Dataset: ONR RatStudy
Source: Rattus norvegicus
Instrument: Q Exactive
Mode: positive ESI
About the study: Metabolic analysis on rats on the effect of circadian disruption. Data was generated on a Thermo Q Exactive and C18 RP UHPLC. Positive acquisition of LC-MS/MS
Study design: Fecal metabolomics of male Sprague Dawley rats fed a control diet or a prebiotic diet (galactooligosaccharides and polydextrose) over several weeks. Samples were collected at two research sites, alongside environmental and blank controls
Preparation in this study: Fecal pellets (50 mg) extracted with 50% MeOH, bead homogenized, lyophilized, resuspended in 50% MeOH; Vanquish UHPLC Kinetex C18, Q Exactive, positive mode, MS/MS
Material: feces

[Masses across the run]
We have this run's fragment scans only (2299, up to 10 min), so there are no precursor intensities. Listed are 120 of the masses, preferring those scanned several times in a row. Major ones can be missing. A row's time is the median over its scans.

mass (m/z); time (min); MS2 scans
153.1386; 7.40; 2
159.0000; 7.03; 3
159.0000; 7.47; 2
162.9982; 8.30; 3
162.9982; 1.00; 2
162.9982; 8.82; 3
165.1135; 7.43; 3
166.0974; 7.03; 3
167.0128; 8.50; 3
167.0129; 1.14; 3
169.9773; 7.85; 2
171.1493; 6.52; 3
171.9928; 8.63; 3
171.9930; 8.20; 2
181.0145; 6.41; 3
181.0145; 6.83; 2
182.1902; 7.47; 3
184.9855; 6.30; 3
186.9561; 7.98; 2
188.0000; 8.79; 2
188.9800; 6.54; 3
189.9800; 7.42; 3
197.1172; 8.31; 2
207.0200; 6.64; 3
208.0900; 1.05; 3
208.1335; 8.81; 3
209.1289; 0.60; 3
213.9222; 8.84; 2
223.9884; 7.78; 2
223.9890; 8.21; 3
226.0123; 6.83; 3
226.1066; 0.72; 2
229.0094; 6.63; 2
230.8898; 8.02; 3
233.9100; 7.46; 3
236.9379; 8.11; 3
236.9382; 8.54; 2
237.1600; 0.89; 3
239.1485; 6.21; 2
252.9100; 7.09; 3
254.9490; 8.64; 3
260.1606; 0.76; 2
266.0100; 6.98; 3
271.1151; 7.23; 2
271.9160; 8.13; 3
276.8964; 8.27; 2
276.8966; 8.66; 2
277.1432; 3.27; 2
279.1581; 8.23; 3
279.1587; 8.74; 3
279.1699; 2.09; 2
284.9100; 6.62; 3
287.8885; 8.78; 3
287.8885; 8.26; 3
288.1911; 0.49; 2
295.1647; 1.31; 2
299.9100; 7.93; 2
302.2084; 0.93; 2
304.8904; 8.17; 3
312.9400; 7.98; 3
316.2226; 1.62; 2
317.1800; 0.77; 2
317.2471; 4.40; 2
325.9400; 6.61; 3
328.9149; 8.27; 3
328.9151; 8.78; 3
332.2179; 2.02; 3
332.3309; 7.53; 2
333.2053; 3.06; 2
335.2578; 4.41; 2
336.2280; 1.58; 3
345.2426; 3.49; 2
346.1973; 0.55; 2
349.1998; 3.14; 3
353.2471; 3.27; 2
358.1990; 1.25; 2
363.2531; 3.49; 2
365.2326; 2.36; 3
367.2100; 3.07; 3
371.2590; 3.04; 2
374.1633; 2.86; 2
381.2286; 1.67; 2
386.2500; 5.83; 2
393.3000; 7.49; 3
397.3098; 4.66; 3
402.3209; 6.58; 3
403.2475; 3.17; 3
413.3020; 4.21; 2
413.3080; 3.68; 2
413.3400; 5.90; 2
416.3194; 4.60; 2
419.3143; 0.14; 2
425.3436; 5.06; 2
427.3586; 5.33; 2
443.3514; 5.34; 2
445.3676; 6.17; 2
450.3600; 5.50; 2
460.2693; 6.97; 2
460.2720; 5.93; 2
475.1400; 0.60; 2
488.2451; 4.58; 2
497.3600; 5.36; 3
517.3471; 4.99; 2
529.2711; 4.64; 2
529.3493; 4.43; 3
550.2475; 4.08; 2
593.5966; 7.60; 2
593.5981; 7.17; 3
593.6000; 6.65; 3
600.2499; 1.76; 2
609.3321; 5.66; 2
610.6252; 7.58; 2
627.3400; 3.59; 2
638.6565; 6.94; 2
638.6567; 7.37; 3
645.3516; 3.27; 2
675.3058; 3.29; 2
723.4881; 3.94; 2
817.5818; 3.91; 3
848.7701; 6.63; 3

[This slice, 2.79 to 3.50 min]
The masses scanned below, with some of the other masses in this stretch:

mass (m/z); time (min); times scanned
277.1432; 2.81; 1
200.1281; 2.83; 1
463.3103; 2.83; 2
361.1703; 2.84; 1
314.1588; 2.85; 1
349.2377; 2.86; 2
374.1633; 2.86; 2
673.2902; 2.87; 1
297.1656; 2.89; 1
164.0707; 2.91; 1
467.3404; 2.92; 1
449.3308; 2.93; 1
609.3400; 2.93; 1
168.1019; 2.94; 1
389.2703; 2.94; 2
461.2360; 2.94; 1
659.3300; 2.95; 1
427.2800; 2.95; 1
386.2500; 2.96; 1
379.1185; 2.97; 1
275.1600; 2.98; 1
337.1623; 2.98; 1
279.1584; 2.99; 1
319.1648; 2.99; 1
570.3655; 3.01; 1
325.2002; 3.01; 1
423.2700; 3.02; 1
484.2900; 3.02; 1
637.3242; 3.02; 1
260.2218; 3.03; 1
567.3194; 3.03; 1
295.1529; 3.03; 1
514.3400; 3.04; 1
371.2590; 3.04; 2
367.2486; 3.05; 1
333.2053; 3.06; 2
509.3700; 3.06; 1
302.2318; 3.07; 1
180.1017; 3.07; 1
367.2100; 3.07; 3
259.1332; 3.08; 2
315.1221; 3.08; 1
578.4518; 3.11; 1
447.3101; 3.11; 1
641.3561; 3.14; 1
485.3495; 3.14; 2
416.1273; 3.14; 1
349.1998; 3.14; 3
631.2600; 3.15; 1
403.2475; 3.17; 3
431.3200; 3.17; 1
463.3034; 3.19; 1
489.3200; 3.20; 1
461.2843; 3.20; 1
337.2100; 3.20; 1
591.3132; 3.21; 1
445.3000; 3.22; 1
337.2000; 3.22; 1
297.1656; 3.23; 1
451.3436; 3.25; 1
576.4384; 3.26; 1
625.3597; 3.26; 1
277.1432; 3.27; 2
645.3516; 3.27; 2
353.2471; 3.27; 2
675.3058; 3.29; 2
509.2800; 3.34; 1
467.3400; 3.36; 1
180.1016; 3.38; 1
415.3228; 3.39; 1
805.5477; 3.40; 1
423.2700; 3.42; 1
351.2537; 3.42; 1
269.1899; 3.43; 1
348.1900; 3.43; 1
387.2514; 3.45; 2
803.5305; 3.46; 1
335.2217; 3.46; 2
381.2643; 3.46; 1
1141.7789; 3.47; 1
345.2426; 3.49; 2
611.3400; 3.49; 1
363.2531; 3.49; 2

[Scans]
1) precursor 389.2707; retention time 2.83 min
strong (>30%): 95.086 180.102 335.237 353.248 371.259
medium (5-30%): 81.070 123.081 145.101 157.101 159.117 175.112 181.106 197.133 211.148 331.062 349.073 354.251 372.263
The ion is C24H37O4+. Likely class: Steroids and steroid derivatives.
Peaks: m/z 81.070 C6H9+; m/z 95.086 C7H11+; m/z 123.081 C8H11O+; m/z 145.101 C11H13+; m/z 157.101 C12H13+; m/z 159.117 C12H15+; m/z 175.112 C12H15O+; m/z 197.133 C15H17+ (loss of C9H20O4); m/z 211.148 C16H19+ (loss of C8H18O4); m/z 335.237 C24H31O+ (loss of 3 H2O); m/z 353.248 C24H33O2+ (loss of 2 H2O); m/z 371.259 C24H35O3+ (loss of H2O)

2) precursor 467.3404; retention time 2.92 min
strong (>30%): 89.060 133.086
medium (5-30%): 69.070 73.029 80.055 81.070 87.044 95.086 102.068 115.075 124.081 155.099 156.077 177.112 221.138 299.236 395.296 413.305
Low-mass fragments fit 95.086 C7H11+, 89.060 C4H9O2+, 87.044 C4H7O2+, 81.070 C6H9+, 73.029 C3H5O2+, 69.070 C5H9+. No confident formula. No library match.

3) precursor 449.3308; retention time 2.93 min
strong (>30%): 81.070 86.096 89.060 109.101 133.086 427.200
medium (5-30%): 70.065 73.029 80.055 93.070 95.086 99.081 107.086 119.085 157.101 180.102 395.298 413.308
Precursor loses 2 H2O to 413.308, 3 H2O to 395.298. Low-mass fragments fit 157.101 C12H13+, 119.085 C9H11+, 109.101 C8H13+, 107.086 C8H11+, 95.086 C7H11+, 93.070 C7H9+, 89.060 C4H9O2+, 86.096 C5H12N+, 81.070 C6H9+, 73.029 C3H5O2+, 70.065 C4H8N+. No confident formula. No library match.

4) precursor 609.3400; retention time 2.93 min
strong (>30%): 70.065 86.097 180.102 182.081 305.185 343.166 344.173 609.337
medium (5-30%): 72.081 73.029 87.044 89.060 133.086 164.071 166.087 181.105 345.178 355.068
Low-mass fragments fit 89.060 C4H9O2+, 87.044 C4H7O2+, 86.097 C5H12N+, 73.029 C3H5O2+, 72.081 C4H10N+, 70.065 C4H8N+. No confident formula. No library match.

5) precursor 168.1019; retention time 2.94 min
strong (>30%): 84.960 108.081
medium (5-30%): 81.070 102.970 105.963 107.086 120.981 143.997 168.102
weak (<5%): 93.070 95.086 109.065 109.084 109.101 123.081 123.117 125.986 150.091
Best ion formula, uncertain: C9H14NO2+. Some main peaks are unassigned, so the spectrum may be mixed.

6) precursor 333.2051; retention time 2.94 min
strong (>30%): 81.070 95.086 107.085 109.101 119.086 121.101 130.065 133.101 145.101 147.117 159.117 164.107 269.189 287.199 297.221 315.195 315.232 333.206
C20H29O4+; most likely C20H28O4 as [M+H]+. No structure assigned.
Peaks: m/z 81.070 C6H9+; m/z 95.086 C7H11+; m/z 107.085 C8H11+; m/z 109.101 C8H13+; m/z 119.086 C9H11+; m/z 121.101 C9H13+; m/z 133.101 C10H13+; m/z 145.101 C11H13+ (loss of C9H16O4); m/z 147.117 C11H15+ (loss of C9H14O4); m/z 159.117 C12H15+ (loss of C8H14O4); m/z 269.189 C19H25O+ (loss of CH2O2 + H2O); m/z 287.199 C19H27O2+ (loss of CH2O2); m/z 315.195 C20H27O3+ (loss of H2O); m/z 333.206 C20H29O4+ (precursor)

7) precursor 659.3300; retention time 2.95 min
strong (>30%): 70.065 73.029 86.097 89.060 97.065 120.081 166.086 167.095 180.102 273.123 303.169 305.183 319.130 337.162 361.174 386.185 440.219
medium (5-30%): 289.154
Low-mass fragments fit 120.081 C8H10N+, 89.060 C4H9O2+, 86.097 C5H12N+, 73.029 C3H5O2+, 70.065 C4H8N+. No confident formula. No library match.

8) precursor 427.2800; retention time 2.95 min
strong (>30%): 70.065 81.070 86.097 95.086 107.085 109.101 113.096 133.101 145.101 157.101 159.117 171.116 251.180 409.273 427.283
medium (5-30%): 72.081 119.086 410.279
Low-mass fragments fit 171.116 C13H15+, 159.117 C12H15+, 157.101 C12H13+, 145.101 C11H13+, 133.101 C10H13+, 119.086 C9H11+, 109.101 C8H13+, 107.085 C8H11+, 95.086 C7H11+, 86.097 C5H12N+, 81.070 C6H9+, 72.081 C4H10N+, 70.065 C4H8N+. No confident formula. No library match.

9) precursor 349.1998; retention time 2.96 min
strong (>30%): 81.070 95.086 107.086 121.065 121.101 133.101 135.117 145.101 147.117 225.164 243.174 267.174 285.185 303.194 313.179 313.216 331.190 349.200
The ion is C20H29O5+.
Peaks: m/z 81.070 C6H9+; m/z 95.086 C7H11+; m/z 107.086 C8H11+; m/z 121.065 C8H9O+; m/z 121.101 C9H13+; m/z 133.101 C10H13+; m/z 135.117 C10H15+; m/z 145.101 C11H13+; m/z 147.117 C11H15+; m/z 225.164 C17H21+ (loss of C3H8O5); m/z 243.174 C17H23O+ (loss of C3H6O4); m/z 267.174 C19H23O+; m/z 285.185 C19H25O2+ (loss of CH2O2 + H2O); m/z 303.194 C19H27O3+ (loss of CH2O2); m/z 313.179 C20H25O3+ (loss of 2 H2O); m/z 331.190 C20H27O4+ (loss of H2O); m/z 349.200 C20H29O5+ (precursor)

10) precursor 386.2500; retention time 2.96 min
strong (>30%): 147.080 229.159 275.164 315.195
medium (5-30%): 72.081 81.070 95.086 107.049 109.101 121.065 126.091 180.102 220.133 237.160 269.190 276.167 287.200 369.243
Low-mass fragments fit 109.101 C8H13+, 95.086 C7H11+, 81.070 C6H9+, 72.081 C4H10N+. No confident formula. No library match.

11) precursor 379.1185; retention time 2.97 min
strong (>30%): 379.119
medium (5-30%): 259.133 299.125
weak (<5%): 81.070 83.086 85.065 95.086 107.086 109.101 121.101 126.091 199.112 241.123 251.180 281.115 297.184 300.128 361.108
Precursor loses H2O to 361.108. Low-mass fragments fit 121.101 C9H13+, 109.101 C8H13+, 107.086 C8H11+, 95.086 C7H11+, 83.086 C6H11+, 81.070 C6H9+. No confident formula. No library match.

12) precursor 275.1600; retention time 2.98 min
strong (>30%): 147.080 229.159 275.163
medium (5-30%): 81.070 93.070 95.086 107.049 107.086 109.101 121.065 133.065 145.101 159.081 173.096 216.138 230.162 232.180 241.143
Low-mass fragments fit 121.065 C8H9O+, 109.101 C8H13+, 107.086 C8H11+, 95.086 C7H11+, 93.070 C7H9+, 81.070 C6H9+. No confident formula. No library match.

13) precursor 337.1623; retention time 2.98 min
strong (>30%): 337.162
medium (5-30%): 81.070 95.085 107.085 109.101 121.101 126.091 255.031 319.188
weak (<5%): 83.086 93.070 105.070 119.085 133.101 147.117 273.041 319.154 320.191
Low-mass fragments fit 147.117 C11H15+, 133.101 C10H13+, 121.101 C9H13+, 119.085 C9H11+, 109.101 C8H13+, 107.085 C8H11+, 105.070 C8H9+, 95.085 C7H11+, 93.070 C7H9+, 83.086 C6H11+, 81.070 C6H9+. No confident formula. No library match.

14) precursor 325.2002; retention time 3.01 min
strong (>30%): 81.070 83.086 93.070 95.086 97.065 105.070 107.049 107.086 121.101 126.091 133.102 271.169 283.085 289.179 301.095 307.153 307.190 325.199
Best ion formula, uncertain: C18H29O5+.
Peaks: m/z 81.070 C6H9+; m/z 83.086 C6H11+; m/z 93.070 C7H9+; m/z 95.086 C7H11+; m/z 97.065 C6H9O+; m/z 105.070 C8H9+; m/z 107.049 C7H7O+; m/z 107.086 C8H11+; m/z 121.101 C9H13+; m/z 133.102 C10H13+ (loss of C8H16O5); m/z 271.169 C18H23O2+ (loss of 3 H2O); m/z 289.179 C18H25O3+ (loss of 2 H2O); m/z 307.190 C18H27O4+ (loss of H2O); m/z 325.199 C18H29O5+ (precursor)

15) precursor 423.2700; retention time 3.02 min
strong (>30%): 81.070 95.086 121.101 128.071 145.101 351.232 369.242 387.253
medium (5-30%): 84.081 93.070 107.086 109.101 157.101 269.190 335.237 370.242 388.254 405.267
Low-mass fragments fit 157.101 C12H13+, 145.101 C11H13+, 121.101 C9H13+, 109.101 C8H13+, 107.086 C8H11+, 95.086 C7H11+, 93.070 C7H9+, 84.081 C5H10N+, 81.070 C6H9+. No confident formula. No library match.

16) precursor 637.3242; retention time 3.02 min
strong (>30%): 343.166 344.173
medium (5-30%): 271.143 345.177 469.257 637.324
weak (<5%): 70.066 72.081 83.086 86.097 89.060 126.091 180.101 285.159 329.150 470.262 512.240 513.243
C34H45N4O8+; most likely C17H22N2O4 as [2M+H]+. No structure assigned. Another ion of the same compound would help confirm this.
Peaks: m/z 271.143 C16H19N2O2+; m/z 343.166 C19H23N2O4+; m/z 344.173 C19H24N2O4+•; m/z 637.324 C34H45N4O8+ (precursor)

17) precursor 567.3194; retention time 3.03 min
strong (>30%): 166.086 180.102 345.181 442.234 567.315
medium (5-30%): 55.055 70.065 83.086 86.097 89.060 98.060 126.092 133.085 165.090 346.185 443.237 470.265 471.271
Low-mass fragments fit 126.092 C7H12NO+, 89.060 C4H9O2+, 86.097 C5H12N+, 83.086 C6H11+, 70.065 C4H8N+, 55.055 C4H7+. No confident formula. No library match.

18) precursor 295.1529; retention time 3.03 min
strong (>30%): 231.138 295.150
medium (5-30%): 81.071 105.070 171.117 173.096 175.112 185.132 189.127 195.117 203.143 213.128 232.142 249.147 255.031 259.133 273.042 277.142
Precursor loses H2O to 277.142, 2 H2O to 259.133, CH2O2 to 249.147, CH2O2 + H2O to 231.138. Formula candidates: C16H23O5+ 0.87. Top candidate: [M+H]+ of C16H22O5. Under C16H23O5+: peaks explained: 277.142 C16H21O4+, 259.133 C16H19O3+, 249.147 C15H21O3+, 231.138 C15H19O2+, 213.128 C15H17O+, 203.143 C14H19O+, 195.117 C15H15+, 189.127 C13H17O+, 185.132 C14H17+, 175.112 C12H15O+, 173.096 C12H13O+, 171.117 C13H15+, 105.070 C8H9+. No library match.

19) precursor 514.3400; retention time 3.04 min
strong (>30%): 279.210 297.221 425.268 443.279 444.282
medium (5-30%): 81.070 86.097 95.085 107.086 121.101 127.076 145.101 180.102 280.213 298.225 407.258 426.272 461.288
C27H48NO8+; most likely C27H44O8 as [M+NH4]+. No structure assigned.
Peaks: m/z 81.070 C6H9+; m/z 95.085 C7H11+; m/z 107.086 C8H11+; m/z 121.101 C9H13+; m/z 127.076 C7H11O2+; m/z 145.101 C11H13+; m/z 180.102 C10H14NO2+; m/z 279.210 C21H27+; m/z 425.268 C27H37O4+; m/z 443.279 C27H39O5+; m/z 461.288 C27H41O6+ (loss of 2 H2O + NH3)

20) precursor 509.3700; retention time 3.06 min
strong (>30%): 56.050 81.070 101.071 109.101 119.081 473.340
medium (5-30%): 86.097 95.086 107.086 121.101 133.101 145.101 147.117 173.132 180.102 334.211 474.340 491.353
Low-mass fragments fit 173.132 C13H17+, 147.117 C11H15+, 145.101 C11H13+, 133.101 C10H13+, 121.101 C9H13+, 119.081 C4H11N2O2+, 109.101 C8H13+, 107.086 C8H11+, 101.071 C4H9N2O+, 95.086 C7H11+, 86.097 C5H12N+, 81.070 C6H9+, 56.050 C3H6N+. No confident formula. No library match.

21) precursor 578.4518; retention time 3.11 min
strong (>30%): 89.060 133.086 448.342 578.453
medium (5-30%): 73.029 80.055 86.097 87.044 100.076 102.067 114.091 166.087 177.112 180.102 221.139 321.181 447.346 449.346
Tentatively CC(=O)NCCCCNCCCNC(=O)CCC(C)C1CCC2C3C(O)C(O)C4CC(O)CCC4(C)C3CCC12C or a related isomer (C33H59N3O5, [M+H]+).
Peaks: m/z 73.029 C3H5O2+; m/z 86.097 C5H12N+; m/z 87.044 C4H7O2+; m/z 100.076 C5H10NO+; m/z 114.091 C6H12NO+; m/z 166.087 C9H12NO2+; m/z 180.102 C10H14NO2+; m/z 321.181 C17H25N2O4+; m/z 447.346 C28H47O4+ (loss of C5H13N3O); m/z 448.342 C27H46NO4+ (loss of C6H14N2O); m/z 578.453 C33H60N3O5+ (precursor)
Candidates for C33H59N3O5 [M+H]+, with the chance of each: CC(=O)NCCCCNCCCNC(=O)CCC(C)C1CCC2C3C(O)C(O)C4CC(O)CCC4(C)C3CCC12C: 40%; N-acetyl-spermidine-CA, CC(=O)NCCCCNCCCNC(=O)CCC(C)C1CCC2C3C(O)CC4CC(O)CCC4(C)C3CC(O)C12C: 5%; something else: 55%

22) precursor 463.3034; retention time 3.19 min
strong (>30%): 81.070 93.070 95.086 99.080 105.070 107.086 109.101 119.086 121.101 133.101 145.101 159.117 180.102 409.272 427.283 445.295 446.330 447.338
The ion is C27H43O6+. This scan alone may not settle the call.
Peaks: m/z 81.070 C6H9+; m/z 93.070 C7H9+; m/z 95.086 C7H11+; m/z 99.080 C6H11O+; m/z 105.070 C8H9+; m/z 107.086 C8H11+; m/z 109.101 C8H13+; m/z 119.086 C9H11+; m/z 121.101 C9H13+; m/z 133.101 C10H13+; m/z 145.101 C11H13+; m/z 159.117 C12H15+; m/z 409.272 C27H37O3+ (loss of 3 H2O); m/z 427.283 C27H39O4+ (loss of 2 H2O); m/z 445.295 C27H41O5+ (loss of H2O)

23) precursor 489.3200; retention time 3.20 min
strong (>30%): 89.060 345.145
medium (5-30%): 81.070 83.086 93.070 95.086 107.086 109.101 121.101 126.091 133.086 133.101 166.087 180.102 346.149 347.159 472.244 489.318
Best ion formula, uncertain: C27H46NaO6+. This scan alone may not settle the call. Some main peaks are unassigned, so the spectrum may be mixed.

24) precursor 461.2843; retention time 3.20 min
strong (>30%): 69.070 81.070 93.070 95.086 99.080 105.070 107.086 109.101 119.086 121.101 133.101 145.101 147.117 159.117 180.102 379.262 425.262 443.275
Precursor loses H2O to 443.275, 2 H2O to 425.262. Low-mass fragments fit 159.117 C12H15+, 147.117 C11H15+, 145.101 C11H13+, 133.101 C10H13+, 121.101 C9H13+, 119.086 C9H11+, 109.101 C8H13+, 107.086 C8H11+, 105.070 C8H9+, 95.086 C7H11+, 93.070 C7H9+, 81.070 C6H9+, 69.070 C5H9+. Formula candidates: C22H41N2O8+ 0.46; C26H41N2O3S+ 0.35. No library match.

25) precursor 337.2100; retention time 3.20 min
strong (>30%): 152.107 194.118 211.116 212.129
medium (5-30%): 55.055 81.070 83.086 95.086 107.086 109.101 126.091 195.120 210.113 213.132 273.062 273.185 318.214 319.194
Best ion formula, uncertain: C18H29N2O4+.
Peaks: m/z 55.055 C4H7+; m/z 81.070 C6H9+; m/z 83.086 C6H11+; m/z 95.086 C7H11+; m/z 107.086 C8H11+; m/z 109.101 C8H13+; m/z 126.091 C7H12NO+; m/z 152.107 C9H14NO+ (loss of C9H15NO3); m/z 194.118 C11H16NO2+ (loss of C7H13NO2); m/z 210.113 C11H16NO3+ (loss of C7H13NO); m/z 212.129 C11H18NO3+ (loss of C7H11NO)

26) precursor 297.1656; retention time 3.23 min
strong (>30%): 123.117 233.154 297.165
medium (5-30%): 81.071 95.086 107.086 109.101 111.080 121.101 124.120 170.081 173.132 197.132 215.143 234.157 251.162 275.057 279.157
Best ion formula, uncertain: C14H26NaO5+. This scan alone may not settle the call.

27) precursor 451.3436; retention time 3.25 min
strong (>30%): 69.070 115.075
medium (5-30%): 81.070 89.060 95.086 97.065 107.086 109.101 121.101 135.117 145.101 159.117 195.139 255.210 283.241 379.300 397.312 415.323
C27H47O5+; most likely C27H46O5 as [M+H]+. No structure assigned. Likely class: Steroids and steroid derivatives.
Peaks: m/z 69.070 C5H9+; m/z 81.070 C6H9+; m/z 95.086 C7H11+; m/z 97.065 C6H9O+; m/z 107.086 C8H11+; m/z 109.101 C8H13+; m/z 115.075 C6H11O2+; m/z 121.101 C9H13+; m/z 135.117 C10H15+; m/z 145.101 C11H13+; m/z 159.117 C12H15+; m/z 195.139 C12H19O2+; m/z 379.300 C27H39O+; m/z 397.312 C27H41O2+ (loss of 3 H2O); m/z 415.323 C27H43O3+ (loss of 2 H2O)

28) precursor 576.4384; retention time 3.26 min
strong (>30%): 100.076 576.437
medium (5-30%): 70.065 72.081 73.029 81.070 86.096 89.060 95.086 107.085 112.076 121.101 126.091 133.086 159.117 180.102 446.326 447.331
C33H58N3O5+; most likely C33H57N3O5 as [M+H]+. No structure assigned.
Peaks: m/z 70.065 C4H8N+; m/z 72.081 C4H10N+; m/z 73.029 C3H5O2+; m/z 81.070 C6H9+; m/z 86.096 C5H12N+; m/z 95.086 C7H11+; m/z 100.076 C5H10NO+; m/z 107.085 C8H11+; m/z 112.076 C6H10NO+; m/z 121.101 C9H13+; m/z 126.091 C7H12NO+; m/z 159.117 C12H15+; m/z 180.102 C10H14NO2+; m/z 446.326 C27H44NO4+ (loss of C6H14N2O); m/z 576.437 C33H58N3O5+ (precursor)
Candidates for C33H57N3O5 [M+H]+, with the chance of each: CC(=O)NCCCCNCCCNC(=O)CCC(C)C1CCC2C3C(O)CC4CC(O)CCC4(C)C3CC(=O)C12C (in silico): 7%; CC(=O)NCCCNCCCCNC(=O)CCC(C)C1CCC2C3C(O)CC4CC(O)CCC4(C)C3CC(=O)C12C (in silico): 3%; something else: 90%

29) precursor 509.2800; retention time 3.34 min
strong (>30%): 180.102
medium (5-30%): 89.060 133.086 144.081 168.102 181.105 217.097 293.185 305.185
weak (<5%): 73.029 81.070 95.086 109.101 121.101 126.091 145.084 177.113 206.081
Low-mass fragments fit 144.081 C10H10N+, 89.060 C4H9O2+. No confident formula. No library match.

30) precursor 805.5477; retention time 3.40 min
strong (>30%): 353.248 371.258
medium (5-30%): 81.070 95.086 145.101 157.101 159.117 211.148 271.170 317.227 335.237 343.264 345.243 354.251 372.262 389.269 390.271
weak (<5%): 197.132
Low-mass fragments fit 159.117 C12H15+, 157.101 C12H13+, 145.101 C11H13+, 95.086 C7H11+, 81.070 C6H9+. No confident formula. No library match.

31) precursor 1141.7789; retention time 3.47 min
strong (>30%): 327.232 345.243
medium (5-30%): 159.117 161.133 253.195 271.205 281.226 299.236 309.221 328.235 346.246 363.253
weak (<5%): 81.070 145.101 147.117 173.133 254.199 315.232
Low-mass fragments fit 161.133 C12H17+, 159.117 C12H15+. No confident formula. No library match.

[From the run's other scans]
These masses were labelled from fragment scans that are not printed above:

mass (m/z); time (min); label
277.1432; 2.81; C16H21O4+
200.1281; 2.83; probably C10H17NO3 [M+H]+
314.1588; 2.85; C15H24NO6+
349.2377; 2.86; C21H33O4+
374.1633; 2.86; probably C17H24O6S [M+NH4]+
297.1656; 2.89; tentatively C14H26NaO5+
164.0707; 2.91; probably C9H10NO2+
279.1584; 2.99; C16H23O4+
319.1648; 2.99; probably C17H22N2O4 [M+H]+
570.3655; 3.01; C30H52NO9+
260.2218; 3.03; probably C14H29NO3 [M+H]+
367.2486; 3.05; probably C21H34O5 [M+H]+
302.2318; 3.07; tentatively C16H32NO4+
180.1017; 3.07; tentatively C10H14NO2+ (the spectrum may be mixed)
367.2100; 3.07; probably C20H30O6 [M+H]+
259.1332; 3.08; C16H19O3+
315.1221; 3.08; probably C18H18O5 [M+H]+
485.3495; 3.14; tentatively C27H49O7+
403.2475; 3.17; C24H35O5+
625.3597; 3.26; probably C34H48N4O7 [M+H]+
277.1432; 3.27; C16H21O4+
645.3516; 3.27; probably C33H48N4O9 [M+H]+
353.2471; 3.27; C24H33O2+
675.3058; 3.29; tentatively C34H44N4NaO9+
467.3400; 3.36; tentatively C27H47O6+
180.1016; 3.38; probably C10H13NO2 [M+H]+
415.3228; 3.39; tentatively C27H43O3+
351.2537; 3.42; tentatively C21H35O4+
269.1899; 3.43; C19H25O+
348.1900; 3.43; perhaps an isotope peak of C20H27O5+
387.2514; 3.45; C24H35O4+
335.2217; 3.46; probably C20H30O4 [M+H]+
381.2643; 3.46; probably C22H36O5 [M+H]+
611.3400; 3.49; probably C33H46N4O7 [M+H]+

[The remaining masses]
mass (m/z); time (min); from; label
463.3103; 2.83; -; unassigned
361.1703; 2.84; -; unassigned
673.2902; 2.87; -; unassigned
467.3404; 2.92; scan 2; unassigned
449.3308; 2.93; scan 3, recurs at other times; unassigned (perhaps background, or a peak's tail)
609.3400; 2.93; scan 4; unassigned
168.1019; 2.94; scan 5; tentatively C9H14NO2+ (the spectrum may be mixed)
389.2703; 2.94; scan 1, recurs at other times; C24H37O4+ (perhaps background, or a peak's tail)
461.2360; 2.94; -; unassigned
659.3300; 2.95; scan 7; unassigned
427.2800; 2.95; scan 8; unassigned
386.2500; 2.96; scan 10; unassigned
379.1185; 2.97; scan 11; unassigned
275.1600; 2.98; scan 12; unassigned
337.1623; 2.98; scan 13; unassigned
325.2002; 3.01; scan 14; tentatively C18H29O5+
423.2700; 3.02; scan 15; unassigned
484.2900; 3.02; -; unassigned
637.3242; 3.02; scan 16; probably C17H22N2O4 [2M+H]+
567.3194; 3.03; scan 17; unassigned
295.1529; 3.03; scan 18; unassigned
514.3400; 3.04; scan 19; probably C27H44O8 [M+NH4]+
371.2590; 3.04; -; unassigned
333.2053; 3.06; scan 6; probably C20H28O4 [M+H]+
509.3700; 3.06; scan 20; unassigned
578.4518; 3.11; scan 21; tentatively CC(=O)NCCCCNCCCNC(=O)CCC(C)C1CCC2C3C(O)C(O)C4CC(O)CCC4(C)C3CCC12C or an isomer, C33H59N3O5 [M+H]+
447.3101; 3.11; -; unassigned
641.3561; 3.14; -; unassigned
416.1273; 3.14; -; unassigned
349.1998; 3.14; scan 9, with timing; probably [M+H-H2O]+ of the molecule that gives 367.2100 (C20H30O6)
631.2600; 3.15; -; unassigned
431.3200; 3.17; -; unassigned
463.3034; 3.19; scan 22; probably C27H43O6+
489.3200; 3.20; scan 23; tentatively C27H46NaO6+ (the spectrum may be mixed)
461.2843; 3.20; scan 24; unassigned
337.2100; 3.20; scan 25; tentatively C18H29N2O4+
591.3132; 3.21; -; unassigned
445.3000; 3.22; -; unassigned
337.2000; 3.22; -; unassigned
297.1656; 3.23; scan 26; tentatively C14H26NaO5+
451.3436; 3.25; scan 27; probably C27H46O5 [M+H]+
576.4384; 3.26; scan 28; probably C33H57N3O5 [M+H]+
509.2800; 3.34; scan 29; unassigned
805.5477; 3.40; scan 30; unassigned
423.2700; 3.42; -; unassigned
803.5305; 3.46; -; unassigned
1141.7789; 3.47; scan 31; unassigned
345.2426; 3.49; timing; probably [M+H-2H2O]+ of the molecule that gives 381.2643 (C22H36O5)
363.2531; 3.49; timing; probably [M+H-H2O]+ of the molecule that gives 381.2643 (C22H36O5)

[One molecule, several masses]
- At 3.07 min, 2 masses probably come from one molecule, C20H30O6: 367.2100 [M+H]+ and 349.1998 [M+H-H2O]+.
- At 3.46 min, 3 masses probably come from one molecule, C22H36O5: 381.2643 [M+H]+, 363.2531 [M+H-H2O]+ and 345.2426 [M+H-2H2O]+.